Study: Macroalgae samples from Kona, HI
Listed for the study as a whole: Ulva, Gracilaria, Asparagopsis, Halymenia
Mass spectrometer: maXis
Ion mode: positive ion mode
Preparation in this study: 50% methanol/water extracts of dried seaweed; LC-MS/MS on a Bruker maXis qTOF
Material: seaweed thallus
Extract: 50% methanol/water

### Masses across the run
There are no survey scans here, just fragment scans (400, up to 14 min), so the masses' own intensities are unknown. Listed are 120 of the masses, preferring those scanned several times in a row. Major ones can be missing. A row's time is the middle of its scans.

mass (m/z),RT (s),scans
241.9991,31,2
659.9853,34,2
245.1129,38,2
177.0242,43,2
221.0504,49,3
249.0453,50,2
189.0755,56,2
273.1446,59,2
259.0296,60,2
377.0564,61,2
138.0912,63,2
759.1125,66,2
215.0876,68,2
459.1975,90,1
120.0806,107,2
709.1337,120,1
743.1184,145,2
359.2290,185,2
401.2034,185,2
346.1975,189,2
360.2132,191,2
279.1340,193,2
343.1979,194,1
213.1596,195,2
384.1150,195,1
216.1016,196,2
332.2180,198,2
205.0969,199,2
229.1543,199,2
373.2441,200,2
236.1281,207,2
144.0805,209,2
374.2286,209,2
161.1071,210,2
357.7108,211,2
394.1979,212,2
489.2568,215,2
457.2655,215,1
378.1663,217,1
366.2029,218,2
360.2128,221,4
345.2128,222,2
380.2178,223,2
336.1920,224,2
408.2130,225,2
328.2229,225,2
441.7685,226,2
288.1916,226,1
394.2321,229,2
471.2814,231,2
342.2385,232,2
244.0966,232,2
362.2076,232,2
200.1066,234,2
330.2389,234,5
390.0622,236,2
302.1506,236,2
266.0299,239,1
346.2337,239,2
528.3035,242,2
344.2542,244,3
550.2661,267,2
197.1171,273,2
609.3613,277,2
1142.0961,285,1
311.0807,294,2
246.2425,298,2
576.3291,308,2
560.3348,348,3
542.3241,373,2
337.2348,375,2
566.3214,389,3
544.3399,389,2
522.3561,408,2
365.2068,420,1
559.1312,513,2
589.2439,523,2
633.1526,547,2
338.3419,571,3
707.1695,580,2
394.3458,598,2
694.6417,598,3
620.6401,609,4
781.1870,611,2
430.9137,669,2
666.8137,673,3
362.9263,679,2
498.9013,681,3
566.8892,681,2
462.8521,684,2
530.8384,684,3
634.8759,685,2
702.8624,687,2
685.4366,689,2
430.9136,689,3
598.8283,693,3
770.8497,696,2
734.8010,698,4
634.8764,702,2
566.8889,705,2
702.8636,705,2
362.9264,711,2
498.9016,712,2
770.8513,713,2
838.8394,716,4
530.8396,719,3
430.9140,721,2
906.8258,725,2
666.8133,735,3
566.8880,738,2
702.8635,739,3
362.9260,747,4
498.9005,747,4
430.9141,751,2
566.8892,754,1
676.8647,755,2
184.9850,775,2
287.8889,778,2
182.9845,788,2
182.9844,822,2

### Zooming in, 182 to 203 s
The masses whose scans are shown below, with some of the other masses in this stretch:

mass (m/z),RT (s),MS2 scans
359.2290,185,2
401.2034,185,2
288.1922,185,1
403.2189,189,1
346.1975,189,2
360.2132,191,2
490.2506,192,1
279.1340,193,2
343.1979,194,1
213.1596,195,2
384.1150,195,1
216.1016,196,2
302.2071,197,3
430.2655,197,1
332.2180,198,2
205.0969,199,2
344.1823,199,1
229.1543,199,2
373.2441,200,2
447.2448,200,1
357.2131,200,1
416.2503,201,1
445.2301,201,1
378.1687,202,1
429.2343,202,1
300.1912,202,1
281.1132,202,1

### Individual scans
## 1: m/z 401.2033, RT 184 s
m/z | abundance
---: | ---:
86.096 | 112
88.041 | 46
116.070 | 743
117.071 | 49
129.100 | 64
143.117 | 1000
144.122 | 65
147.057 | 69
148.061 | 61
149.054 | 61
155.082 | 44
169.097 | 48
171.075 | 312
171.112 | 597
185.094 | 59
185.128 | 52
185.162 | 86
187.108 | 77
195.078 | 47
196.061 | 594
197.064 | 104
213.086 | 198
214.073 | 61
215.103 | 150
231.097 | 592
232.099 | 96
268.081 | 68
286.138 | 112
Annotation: C17H29N4O7+; most likely C17H28N4O7 as [M+H]+. No structure assigned. Confidence 0.98.
Structure candidates for C17H28N4O7 [M+H]+, most likely first: Ala-Val-Asp-Pro, CC(N)C(=O)NC(C(=O)NC(CC(=O)O)C(=O)N1CCCC1C(=O)O)C(C)C, p=15%; CC(C)CC(NC(=O)CN)C(=O)NC(CC(=O)O)C(=O)N1CCCC1C(=O)O (in silico), p=3%; not listed, p=82%
Assigned peaks: 86.096: C5H12N+; 116.070: C5H10NO2+; 143.117: C7H15N2O+; 148.061: C5H10NO4+; 155.082: C7H11N2O2+; 169.097: C8H13N2O2+; 171.112: C8H15N2O2+; 185.128: C9H17N2O2+; 187.108: C8H15N2O3+; 196.061: C9H10NO4+; 215.103: C9H15N2O4+; 231.097: C9H15N2O5+; 268.081: C12H14NO6+

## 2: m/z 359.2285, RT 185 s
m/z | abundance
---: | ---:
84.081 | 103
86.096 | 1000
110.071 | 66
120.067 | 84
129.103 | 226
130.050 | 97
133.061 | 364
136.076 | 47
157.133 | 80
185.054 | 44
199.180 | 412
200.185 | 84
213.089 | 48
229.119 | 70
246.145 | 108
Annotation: [M+H]+ of C16H30N4O5; a weak lead is Ile-Leu-Asn, CCC(C)C(N)C(=O)NC(CC(C)C)C(=O)NC(CC(N)=O)C(=O)O or something close to it. Confidence 0.51. Likely class: Polypeptides.
Structure candidates for C16H30N4O5 [M+H]+, most likely first: Ile-Leu-Asn, CCC(C)C(N)C(=O)NC(CC(C)C)C(=O)NC(CC(N)=O)C(=O)O, p=10%; Leu-Leu-Asn, CC(C)CC(N)C(=O)NC(CC(C)C)C(=O)NC(CC(N)=O)C(=O)O, p=6%; Leu-Ile-Asn, CCC(C)C(NC(=O)C(N)CC(C)C)C(=O)NC(CC(N)=O)C(=O)O, p=5%; Ile-Ile-Asn, CCC(C)C(N)C(=O)NC(C(=O)NC(CC(N)=O)C(=O)O)C(C)CC, p=5%; not listed, p=74%
Assigned peaks: 84.081: C5H10N+; 86.096: C5H12N+; 110.071: C5H8N3+; 129.103: C6H13N2O+; 130.050: C5H8NO3+; 133.061: C4H9N2O3+; 136.076: C8H10NO+; 157.133: C8H17N2O+; 199.180: C11H23N2O+; 246.145: C10H20N3O4+

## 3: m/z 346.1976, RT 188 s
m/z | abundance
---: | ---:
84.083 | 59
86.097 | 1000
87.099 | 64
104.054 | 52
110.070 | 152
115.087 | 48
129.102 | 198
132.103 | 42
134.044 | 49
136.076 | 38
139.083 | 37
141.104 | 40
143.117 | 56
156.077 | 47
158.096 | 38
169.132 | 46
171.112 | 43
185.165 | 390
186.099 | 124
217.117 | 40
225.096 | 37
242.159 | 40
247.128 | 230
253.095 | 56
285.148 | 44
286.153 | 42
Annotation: Best ion formula, uncertain: C15H28N3O6+. Confidence 0.73.
Structure candidates for C15H27N3O6 [M+H]+, most likely first: Leu-Val-Asp, CC(C)CC(N)C(=O)NC(C(=O)NC(CC(=O)O)C(=O)O)C(C)C, p=18%; Ile-Val-Asp, CCC(C)C(N)C(=O)NC(C(=O)NC(CC(=O)O)C(=O)O)C(C)C, p=10%; Val-Leu-Asp, CC(C)CC(NC(=O)C(N)C(C)C)C(=O)NC(CC(=O)O)C(=O)O, p=6%; Val-Ile-Asp, CCC(C)C(NC(=O)C(N)C(C)C)C(=O)NC(CC(=O)O)C(=O)O, p=5%; not listed, p=61%
Assigned peaks: 86.097: C5H12N+; 115.087: C5H11N2O+; 129.102: C6H13N2O+; 132.103: C6H14NO2+; 134.044: C4H8NO4+; 143.117: C7H15N2O+; 156.077: C6H10N3O2+; 171.112: C8H15N2O2+; 185.165: C10H21N2O+; 247.128: C10H19N2O5+ (loss of C5H9NO)

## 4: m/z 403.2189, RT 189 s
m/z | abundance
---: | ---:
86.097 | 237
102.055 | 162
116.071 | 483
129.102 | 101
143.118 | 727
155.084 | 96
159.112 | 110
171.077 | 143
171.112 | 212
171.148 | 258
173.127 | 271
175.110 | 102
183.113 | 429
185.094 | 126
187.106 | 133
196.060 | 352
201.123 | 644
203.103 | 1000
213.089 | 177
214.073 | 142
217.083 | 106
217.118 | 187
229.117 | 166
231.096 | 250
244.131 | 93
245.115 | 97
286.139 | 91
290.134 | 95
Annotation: Fragments with one fitting formula: 171.077 C7H11N2O3+, 143.118 C7H15N2O+, 116.071 C5H10NO2+, 102.055 C4H8NO2+, 86.097 C5H12N+. No formula scored well. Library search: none.

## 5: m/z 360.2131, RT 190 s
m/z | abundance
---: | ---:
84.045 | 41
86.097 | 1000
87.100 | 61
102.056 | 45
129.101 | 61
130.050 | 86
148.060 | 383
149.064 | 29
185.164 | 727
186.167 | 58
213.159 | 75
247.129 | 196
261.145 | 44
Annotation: C16H30N3O6+; most likely C16H29N3O6 as [M+H]+. No structure assigned. Confidence 0.99. Likely class: Polypeptides.
Structure candidates for C16H29N3O6 [M+H]+, most likely first: Leu-Val-Glu, CC(C)CC(N)C(=O)NC(C(=O)NC(CCC(=O)O)C(=O)O)C(C)C, p=18%; Ile-Val-Glu, CCC(C)C(N)C(=O)NC(C(=O)NC(CCC(=O)O)C(=O)O)C(C)C, p=9%; Val-Leu-Glu, CC(C)CC(NC(=O)C(N)C(C)C)C(=O)NC(CCC(=O)O)C(=O)O, p=4%; not listed, p=69%
Assigned peaks: 84.045: C4H6NO+; 86.097: C5H12N+; 102.056: C4H8NO2+; 129.101: C6H13N2O+; 130.050: C5H8NO3+; 148.060: C5H10NO4+; 185.164: C10H21N2O+; 213.159: C11H21N2O2+; 247.129: C10H19N2O5+; 261.145: C11H21N2O5+ (loss of C5H9NO)

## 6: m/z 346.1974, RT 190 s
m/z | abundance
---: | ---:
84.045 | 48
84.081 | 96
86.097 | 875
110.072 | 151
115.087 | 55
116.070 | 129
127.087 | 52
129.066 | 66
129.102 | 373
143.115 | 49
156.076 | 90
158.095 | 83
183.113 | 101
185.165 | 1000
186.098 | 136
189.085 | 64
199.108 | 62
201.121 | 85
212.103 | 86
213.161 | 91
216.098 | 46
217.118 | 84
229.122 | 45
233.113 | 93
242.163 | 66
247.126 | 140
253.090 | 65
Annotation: C15H28N3O6+; most likely C15H27N3O6 as [M+H]+. No structure assigned. Confidence 0.93. Likely class: Polypeptides.
Assigned peaks: 84.045: C4H6NO+; 84.081: C5H10N+; 86.097: C5H12N+; 110.072: C5H8N3+; 115.087: C5H11N2O+; 116.070: C5H10NO2+; 127.087: C6H11N2O+; 129.066: C5H9N2O2+; 129.102: C6H13N2O+; 156.076: C6H10N3O2+; 183.113: C9H15N2O2+; 185.165: C10H21N2O+; 199.108: C9H15N2O3+; 212.103: C9H14N3O3+; 216.098: C8H14N3O4+; 217.118: C9H17N2O4+; 233.113: C9H17N2O5+

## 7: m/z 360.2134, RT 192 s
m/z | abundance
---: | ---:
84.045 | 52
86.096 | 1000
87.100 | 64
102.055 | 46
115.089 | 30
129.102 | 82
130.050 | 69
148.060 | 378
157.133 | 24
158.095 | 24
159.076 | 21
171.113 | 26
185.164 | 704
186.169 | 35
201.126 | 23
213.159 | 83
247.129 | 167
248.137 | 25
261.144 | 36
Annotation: C16H30N3O6+; most likely C16H29N3O6 as [M+H]+. No structure assigned. Confidence 0.98. Likely class: Polypeptides.
Structure candidates for C16H29N3O6 [M+H]+, most likely first: Leu-Val-Glu, CC(C)CC(N)C(=O)NC(C(=O)NC(CCC(=O)O)C(=O)O)C(C)C, p=18%; Ile-Val-Glu, CCC(C)C(N)C(=O)NC(C(=O)NC(CCC(=O)O)C(=O)O)C(C)C, p=9%; Val-Leu-Glu, CC(C)CC(NC(=O)C(N)C(C)C)C(=O)NC(CCC(=O)O)C(=O)O, p=4%; not listed, p=69%
Assigned peaks: 86.096: C5H12N+; 102.055: C4H8NO2+; 129.102: C6H13N2O+; 130.050: C5H8NO3+; 148.060: C5H10NO4+; 185.164: C10H21N2O+; 213.159: C11H21N2O2+; 247.129: C10H19N2O5+

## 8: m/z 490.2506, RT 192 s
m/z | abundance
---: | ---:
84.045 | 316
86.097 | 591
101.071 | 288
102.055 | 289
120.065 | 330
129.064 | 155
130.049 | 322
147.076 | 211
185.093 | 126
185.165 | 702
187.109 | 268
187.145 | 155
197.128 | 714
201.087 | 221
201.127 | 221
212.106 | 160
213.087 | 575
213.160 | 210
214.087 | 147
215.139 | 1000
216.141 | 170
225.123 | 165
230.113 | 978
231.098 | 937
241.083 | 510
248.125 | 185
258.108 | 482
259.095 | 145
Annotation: Best ion formula, uncertain: C20H36N5O9+. Confidence 0.56.
Assigned peaks: 84.045: C4H6NO+; 86.097: C5H12N+; 101.071: C4H9N2O+; 102.055: C4H8NO2+; 120.065: C4H10NO3+; 130.049: C5H8NO3+; 147.076: C5H11N2O3+; 185.165: C10H21N2O+; 197.128: C10H17N2O2+; 201.087: C8H13N2O4+; 201.127: C14H17O+; 212.106: C14H14NO+; 213.087: C9H13N2O4+; 213.160: C11H21N2O2+; 214.087: C13H12NO2+; 215.139: C10H19N2O3+; 225.123: C11H17N2O3+; 230.113: C9H16N3O4+; 231.098: C9H15N2O5+; 258.108: C10H16N3O5+; 259.095: C15H15O4+

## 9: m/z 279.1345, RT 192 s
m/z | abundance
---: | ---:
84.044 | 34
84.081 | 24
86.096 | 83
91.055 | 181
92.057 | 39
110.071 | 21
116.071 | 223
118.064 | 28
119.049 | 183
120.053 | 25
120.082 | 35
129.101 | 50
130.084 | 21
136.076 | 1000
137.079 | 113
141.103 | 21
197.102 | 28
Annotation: Level 3: C14H18N2O4 | [M+H]+ | tyrosyl-proline or isomer | NC(Cc1ccc(O)cc1)C(=O)N1CCCC1C(=O)O. Class: Organic acids and derivatives / Carboxylic acids and derivatives.
Assigned peaks: 84.044: C4H6NO+; 84.081: C5H10N+; 86.096: C5H12N+; 91.055: C7H7+; 116.071: C5H10NO2+; 119.049: C8H7O+; 120.082: C8H10N+; 136.076: C8H10NO+

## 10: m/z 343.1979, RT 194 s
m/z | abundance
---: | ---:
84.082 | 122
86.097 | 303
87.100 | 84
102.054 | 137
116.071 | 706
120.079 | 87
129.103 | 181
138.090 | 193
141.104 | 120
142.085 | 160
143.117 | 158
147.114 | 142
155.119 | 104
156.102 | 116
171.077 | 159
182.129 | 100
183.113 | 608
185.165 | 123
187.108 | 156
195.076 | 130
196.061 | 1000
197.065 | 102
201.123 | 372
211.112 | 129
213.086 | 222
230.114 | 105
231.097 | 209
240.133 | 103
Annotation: [M+H]+ of C15H26N4O5; a weak lead is Leu-Asn-Pro, CC(C)CC(N)C(=O)NC(CC(N)=O)C(=O)N1CCCC1C(=O)O or something close to it. Confidence 0.51.
Structure candidates for C15H26N4O5 [M+H]+, most likely first: Leu-Asn-Pro, CC(C)CC(N)C(=O)NC(CC(N)=O)C(=O)N1CCCC1C(=O)O, p=14%; Ile-Asn-Pro, CCC(C)C(N)C(=O)NC(CC(N)=O)C(=O)N1CCCC1C(=O)O, p=7%; not listed, p=79%
Assigned peaks: 86.097: C5H12N+; 102.054: C4H8NO2+; 116.071: C5H10NO2+; 129.103: C6H13N2O+; 138.090: C8H12NO+; 155.119: C8H15N2O+; 156.102: C8H14NO2+; 171.077: C7H11N2O3+; 182.129: C9H16N3O+; 183.113: C9H15N2O2+; 185.165: C10H21N2O+; 187.108: C8H15N2O3+; 195.076: C9H11N2O3+; 196.061: C9H10NO4+; 201.123: C9H17N2O3+; 230.114: C9H16N3O4+; 231.097: C9H15N2O5+

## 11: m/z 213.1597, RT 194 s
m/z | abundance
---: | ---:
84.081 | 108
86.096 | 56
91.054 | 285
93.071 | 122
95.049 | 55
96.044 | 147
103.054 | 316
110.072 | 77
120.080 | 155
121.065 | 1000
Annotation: Best ion formula, uncertain: C11H21N2O2+. Possibly formed in the source. Confidence 0.73.
Assigned peaks: 84.081: C5H10N+; 86.096: C5H12N+; 91.054: C7H7+; 93.071: C7H9+; 95.049: C6H7O+; 96.044: C5H6NO+; 103.054: C8H7+; 120.080: C8H10N+; 121.065: C8H9O+

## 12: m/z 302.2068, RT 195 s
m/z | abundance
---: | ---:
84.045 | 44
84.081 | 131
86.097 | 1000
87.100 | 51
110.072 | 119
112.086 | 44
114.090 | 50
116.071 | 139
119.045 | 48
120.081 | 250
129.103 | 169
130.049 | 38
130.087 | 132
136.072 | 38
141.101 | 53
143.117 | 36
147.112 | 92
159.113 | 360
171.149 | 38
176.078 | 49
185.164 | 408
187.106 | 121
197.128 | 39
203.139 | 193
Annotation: C14H28N3O4+; most likely C14H27N3O4 as [M+H]+. No structure assigned. Confidence 0.91.
Structure candidates for C14H27N3O4 [M+H]+, most likely first: Ile-Val-Ala, CCC(C)C(N)C(=O)NC(C(=O)NC(C)C(=O)O)C(C)C, p=6%; Leu-Val-Ala, CC(C)CC(N)C(=O)NC(C(=O)NC(C)C(=O)O)C(C)C, p=4%; not listed, p=90%
Assigned peaks: 84.045: C4H6NO+; 84.081: C5H10N+; 86.097: C5H12N+; 110.072: C5H8N3+; 112.086: C5H10N3+; 116.071: C5H10NO2+; 119.045: C3H7N2O3+; 120.081: C8H10N+; 129.103: C6H13N2O+; 130.087: C6H12NO2+; 141.101: C7H13N2O+; 147.112: C6H15N2O2+; 159.113: C7H15N2O2+; 203.139: C9H19N2O3+ (loss of C5H9NO)

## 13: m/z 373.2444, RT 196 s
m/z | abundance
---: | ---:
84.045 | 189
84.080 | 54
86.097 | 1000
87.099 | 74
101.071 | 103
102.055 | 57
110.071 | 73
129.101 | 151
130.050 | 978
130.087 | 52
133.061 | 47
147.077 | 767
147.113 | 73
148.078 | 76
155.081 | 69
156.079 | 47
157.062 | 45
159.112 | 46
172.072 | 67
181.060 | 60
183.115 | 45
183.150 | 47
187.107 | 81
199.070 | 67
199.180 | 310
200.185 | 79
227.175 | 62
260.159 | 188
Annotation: C17H33N4O5+; most likely C17H32N4O5 as [M+H]+. No structure assigned. Confidence 0.96. Likely class: Polypeptides.
Structure candidates for C17H32N4O5 [M+H]+, most likely first: Leu-Leu-Gln, CC(C)CC(N)C(=O)NC(CC(C)C)C(=O)NC(CCC(N)=O)C(=O)O, p=12%; Ile-Ile-Gln, CCC(C)C(N)C(=O)NC(C(=O)NC(CCC(N)=O)C(=O)O)C(C)CC, p=9%; Leu-Ile-Gln, CCC(C)C(NC(=O)C(N)CC(C)C)C(=O)NC(CCC(N)=O)C(=O)O, p=8%; Ile-Leu-Gln, CCC(C)C(N)C(=O)NC(CC(C)C)C(=O)NC(CCC(N)=O)C(=O)O, p=7%; not listed, p=64%
Assigned peaks: 84.045: C4H6NO+; 84.080: C5H10N+; 86.097: C5H12N+; 101.071: C4H9N2O+; 102.055: C4H8NO2+; 110.071: C5H8N3+; 129.101: C6H13N2O+; 130.050: C5H8NO3+; 130.087: C6H12NO2+; 133.061: C4H9N2O3+; 147.077: C5H11N2O3+; 147.113: C6H15N2O2+; 155.081: C7H11N2O2+; 172.072: C6H10N3O3+; 181.060: C8H9N2O3+; 187.107: C8H15N2O3+; 199.180: C11H23N2O+; 227.175: C12H23N2O2+

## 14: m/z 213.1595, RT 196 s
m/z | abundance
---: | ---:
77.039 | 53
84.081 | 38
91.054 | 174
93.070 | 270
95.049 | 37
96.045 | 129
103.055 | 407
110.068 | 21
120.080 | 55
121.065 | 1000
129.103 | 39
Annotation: Best ion formula, uncertain: C11H21N2O2+. Possibly formed in the source. Confidence 0.73.
Assigned peaks: 77.039: C6H5+; 91.054: C7H7+; 93.070: C7H9+; 96.045: C5H6NO+; 103.055: C8H7+; 121.065: C8H9O+

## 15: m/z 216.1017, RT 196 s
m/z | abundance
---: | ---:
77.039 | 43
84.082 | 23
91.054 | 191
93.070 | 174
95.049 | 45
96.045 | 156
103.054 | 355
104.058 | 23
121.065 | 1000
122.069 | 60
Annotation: C13H14NO2+; most likely C13H13NO2 as [M+H]+. No structure assigned. Confidence 0.76.
Structure candidates for C13H14NO2 [M]+, most likely first: Oc1ccc(CC[n+]2cccc(O)c2)cc1 (in silico), p=19%; not listed, p=81%
Assigned peaks: 77.039: C6H5+; 91.054: C7H7+; 93.070: C7H9+; 95.049: C6H7O+; 96.045: C5H6NO+; 103.054: C8H7+; 121.065: C8H9O+ (loss of C5H5NO)

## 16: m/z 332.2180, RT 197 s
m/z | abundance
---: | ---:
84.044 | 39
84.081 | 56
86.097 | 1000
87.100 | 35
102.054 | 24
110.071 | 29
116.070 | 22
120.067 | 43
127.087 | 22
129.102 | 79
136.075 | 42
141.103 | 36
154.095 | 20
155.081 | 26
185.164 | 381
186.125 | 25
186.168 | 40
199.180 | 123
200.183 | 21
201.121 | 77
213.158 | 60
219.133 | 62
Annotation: C15H30N3O5+; most likely C15H29N3O5 as [M+H]+. No structure assigned. Confidence 0.96. Likely class: Polypeptides.
Structure candidates for C15H29N3O5 [M+H]+, most likely first: Ile-Val-Thr, CCC(C)C(N)C(=O)NC(C(=O)NC(C(=O)O)C(C)O)C(C)C, p=26%; Leu-Val-Thr, CC(C)CC(N)C(=O)NC(C(=O)NC(C(=O)O)C(C)O)C(C)C, p=21%; not listed, p=53%
Assigned peaks: 84.081: C5H10N+; 86.097: C5H12N+; 129.102: C6H13N2O+; 136.075: C8H10NO+; 185.164: C10H21N2O+; 199.180: C11H23N2O+; 219.133: C9H19N2O4+

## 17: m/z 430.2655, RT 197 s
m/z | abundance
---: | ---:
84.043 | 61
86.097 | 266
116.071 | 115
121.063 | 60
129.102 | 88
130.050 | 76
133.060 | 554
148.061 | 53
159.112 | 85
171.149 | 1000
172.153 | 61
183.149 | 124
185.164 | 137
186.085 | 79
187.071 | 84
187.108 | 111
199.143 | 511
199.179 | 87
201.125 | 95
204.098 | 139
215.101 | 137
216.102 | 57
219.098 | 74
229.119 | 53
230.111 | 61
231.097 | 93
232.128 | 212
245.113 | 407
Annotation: Best ion formula, uncertain: C19H36N5O6+. Confidence 0.55.
Assigned peaks: 86.097: C5H12N+; 116.071: C5H10NO2+; 129.102: C6H13N2O+; 130.050: C5H8NO3+; 133.060: C4H9N2O3+; 159.112: C7H15N2O2+; 171.149: C9H19N2O+; 183.149: C10H19N2O+; 185.164: C10H21N2O+; 187.071: C7H11N2O4+; 187.108: C8H15N2O3+; 204.098: C7H14N3O4+; 215.101: C7H13N5O3+•; 219.098: C8H15N2O5+; 229.119: C10H17N2O4+; 231.097: C9H15N2O5+; 232.128: C9H18N3O4+; 245.113: C10H17N2O5+

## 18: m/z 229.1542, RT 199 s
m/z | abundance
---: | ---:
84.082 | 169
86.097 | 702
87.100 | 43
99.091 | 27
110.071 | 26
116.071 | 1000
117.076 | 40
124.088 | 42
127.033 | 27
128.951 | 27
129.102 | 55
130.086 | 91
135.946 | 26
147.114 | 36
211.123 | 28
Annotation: [M+H]+ of C11H20N2O3; a weak lead is H-Ile-Pro-OH, CCC(C)C(N)C(=O)N1CCCC1C(=O)O or something close to it. Confidence 0.51. Likely class: Carboxylic acids and derivatives.
Structure candidates for C11H20N2O3 [M+H]+, most likely first: H-Ile-Pro-OH, CCC(C)C(N)C(=O)N1CCCC1C(=O)O, p=18%; Leucylproline, CC(C)CC(N)C(=O)N1CCCC1C(=O)O, p=14%; not listed, p=68%
Assigned peaks: 84.082: C5H10N+; 86.097: C5H12N+; 116.071: C5H10NO2+; 129.102: C6H13N2O+; 130.086: C6H12NO2+ (loss of C5H9NO)

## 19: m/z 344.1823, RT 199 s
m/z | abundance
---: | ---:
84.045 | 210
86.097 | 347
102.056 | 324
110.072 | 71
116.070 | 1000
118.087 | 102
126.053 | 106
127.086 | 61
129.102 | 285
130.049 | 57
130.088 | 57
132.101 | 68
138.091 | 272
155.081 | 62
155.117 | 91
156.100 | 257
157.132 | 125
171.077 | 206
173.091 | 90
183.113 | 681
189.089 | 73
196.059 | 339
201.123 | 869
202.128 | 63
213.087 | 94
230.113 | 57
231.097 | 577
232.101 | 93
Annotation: C15H26N3O6+; most likely C15H25N3O6 as [M+H]+. No structure assigned. Confidence 0.92.
Structure candidates for C15H25N3O6 [M+H]+, most likely first: Ile-Asp-Pro, CCC(C)C(N)C(=O)NC(CC(=O)O)C(=O)N1CCCC1C(=O)O, p=18%; Leu-Asp-Pro, CC(C)CC(N)C(=O)NC(CC(=O)O)C(=O)N1CCCC1C(=O)O, p=17%; not listed, p=65%
Assigned peaks: 84.045: C4H6NO+; 86.097: C5H12N+; 102.056: C4H8NO2+; 116.070: C5H10NO2+; 118.087: C5H12NO2+; 129.102: C6H13N2O+; 130.049: C5H8NO3+; 132.101: C6H14NO2+; 138.091: C8H12NO+; 155.081: C7H11N2O2+; 155.117: C8H15N2O+; 157.132: C8H17N2O+; 173.091: C7H13N2O3+; 183.113: C9H15N2O2+; 201.123: C9H17N2O3+; 213.087: C9H13N2O4+; 230.113: C9H16N3O4+; 231.097: C9H15N2O5+

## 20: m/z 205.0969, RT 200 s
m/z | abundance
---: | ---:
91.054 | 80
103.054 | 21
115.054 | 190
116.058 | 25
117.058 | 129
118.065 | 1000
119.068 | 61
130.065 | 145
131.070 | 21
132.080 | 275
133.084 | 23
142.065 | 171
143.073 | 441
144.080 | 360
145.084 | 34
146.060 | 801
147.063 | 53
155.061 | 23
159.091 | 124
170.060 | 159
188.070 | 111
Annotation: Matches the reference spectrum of Tryptophan. Formula C11H12N2O2, ion [M+H]+, structure NC(Cc1c[nH]c2ccccc12)C(=O)O. Compound class: Organoheterocyclic compounds > Indoles and derivatives.
Assigned peaks: 91.054: C7H7+; 115.054: C9H7+ (loss of C2H6N2O2); 118.065: C8H8N+ (*c1c[nH]c2ccccc12); 130.065: C9H8N+ indolylmethyl (quinolinium); 132.080: C9H10N+ (*Cc1c[nH]c2ccccc12); 142.065: C10H8N+ (loss of CH5NO2); 143.073: C10H9N+•; 144.080: C10H10N+ (loss of CH3NO2); 146.060: C9H8NO+ (loss of C2H5NO); 159.091: C10H11N2+ tryptophan immonium; 170.060: C11H8NO+ (loss of H2O + NH3); 188.070: C11H10NO2+ (loss of NH3)

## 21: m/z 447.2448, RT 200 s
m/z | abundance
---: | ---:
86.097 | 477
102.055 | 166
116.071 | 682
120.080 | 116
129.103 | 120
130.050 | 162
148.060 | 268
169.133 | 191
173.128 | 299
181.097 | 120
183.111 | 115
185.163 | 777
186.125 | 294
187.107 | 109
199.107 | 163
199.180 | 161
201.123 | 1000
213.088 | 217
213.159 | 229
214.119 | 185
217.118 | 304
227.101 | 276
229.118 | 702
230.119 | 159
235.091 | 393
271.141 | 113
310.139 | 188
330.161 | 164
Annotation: Best ion formula, uncertain: C19H35N4O8+. This ion alone may not settle the call. Confidence 0.88.
Assigned peaks: 86.097: C5H12N+; 102.055: C4H8NO2+; 116.071: C5H10NO2+; 120.080: C8H10N+; 130.050: C5H8NO3+; 148.060: C5H10NO4+; 169.133: C9H17N2O+; 173.128: C8H17N2O2+; 181.097: C9H13N2O2+; 187.107: C8H15N2O3+; 199.107: C9H15N2O3+; 199.180: C11H23N2O+; 201.123: C9H17N2O3+; 213.088: C9H13N2O4+; 214.119: C9H16N3O3+; 217.118: C9H17N2O4+; 229.118: C10H17N2O4+; 271.141: C11H19N4O4+

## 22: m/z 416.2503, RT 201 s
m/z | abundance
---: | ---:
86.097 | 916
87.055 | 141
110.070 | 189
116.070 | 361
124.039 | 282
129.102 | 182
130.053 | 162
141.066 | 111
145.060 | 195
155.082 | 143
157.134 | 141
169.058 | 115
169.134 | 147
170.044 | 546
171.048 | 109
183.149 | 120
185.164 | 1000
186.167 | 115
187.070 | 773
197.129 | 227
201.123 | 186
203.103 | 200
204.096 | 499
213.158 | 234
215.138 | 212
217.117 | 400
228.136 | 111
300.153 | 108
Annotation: Fragments with one fitting formula: 169.134 C9H17N2O+, 141.066 C6H9N2O2+, 116.070 C5H10NO2+, 87.055 C3H7N2O+, 86.097 C5H12N+. Often a marker: 86.097 (leucine or isoleucine immonium); isomers are possible. No formula scored well. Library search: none.

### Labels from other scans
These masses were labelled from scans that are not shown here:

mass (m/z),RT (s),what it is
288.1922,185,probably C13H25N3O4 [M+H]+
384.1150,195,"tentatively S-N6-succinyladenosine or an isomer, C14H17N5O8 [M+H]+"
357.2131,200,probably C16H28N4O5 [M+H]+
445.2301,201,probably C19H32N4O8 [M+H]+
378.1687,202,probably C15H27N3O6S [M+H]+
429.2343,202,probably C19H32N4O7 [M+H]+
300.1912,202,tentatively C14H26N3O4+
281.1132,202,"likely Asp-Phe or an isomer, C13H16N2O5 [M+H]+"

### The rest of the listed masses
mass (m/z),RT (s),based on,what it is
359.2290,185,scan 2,"tentatively Ile-Leu-Asn or an isomer, C16H30N4O5 [M+H]+"
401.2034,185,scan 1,probably C17H28N4O7 [M+H]+
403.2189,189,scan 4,unknown
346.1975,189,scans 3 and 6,probably C15H27N3O6 [M+H]+
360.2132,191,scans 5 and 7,probably C16H29N3O6 [M+H]+
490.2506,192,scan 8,tentatively C20H36N5O9+
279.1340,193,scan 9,"tentatively tyrosyl-proline or an isomer, C14H18N2O4 [M+H]+"
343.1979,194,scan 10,"tentatively Leu-Asn-Pro or an isomer, C15H26N4O5 [M+H]+"
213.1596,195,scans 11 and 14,tentatively C11H21N2O2+
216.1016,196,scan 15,probably C13H13NO2 [M+H]+
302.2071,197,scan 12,probably C14H27N3O4 [M+H]+
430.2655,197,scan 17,tentatively C19H36N5O6+
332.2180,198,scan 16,probably C15H29N3O5 [M+H]+
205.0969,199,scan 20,"putatively Tryptophan, C11H12N2O2 [M+H]+"
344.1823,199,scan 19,probably C15H25N3O6 [M+H]+
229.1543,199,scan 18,"tentatively H-Ile-Pro-OH or an isomer, C11H20N2O3 [M+H]+"
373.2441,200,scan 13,probably C17H32N4O5 [M+H]+
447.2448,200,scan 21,tentatively C19H35N4O8+
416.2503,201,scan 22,unknown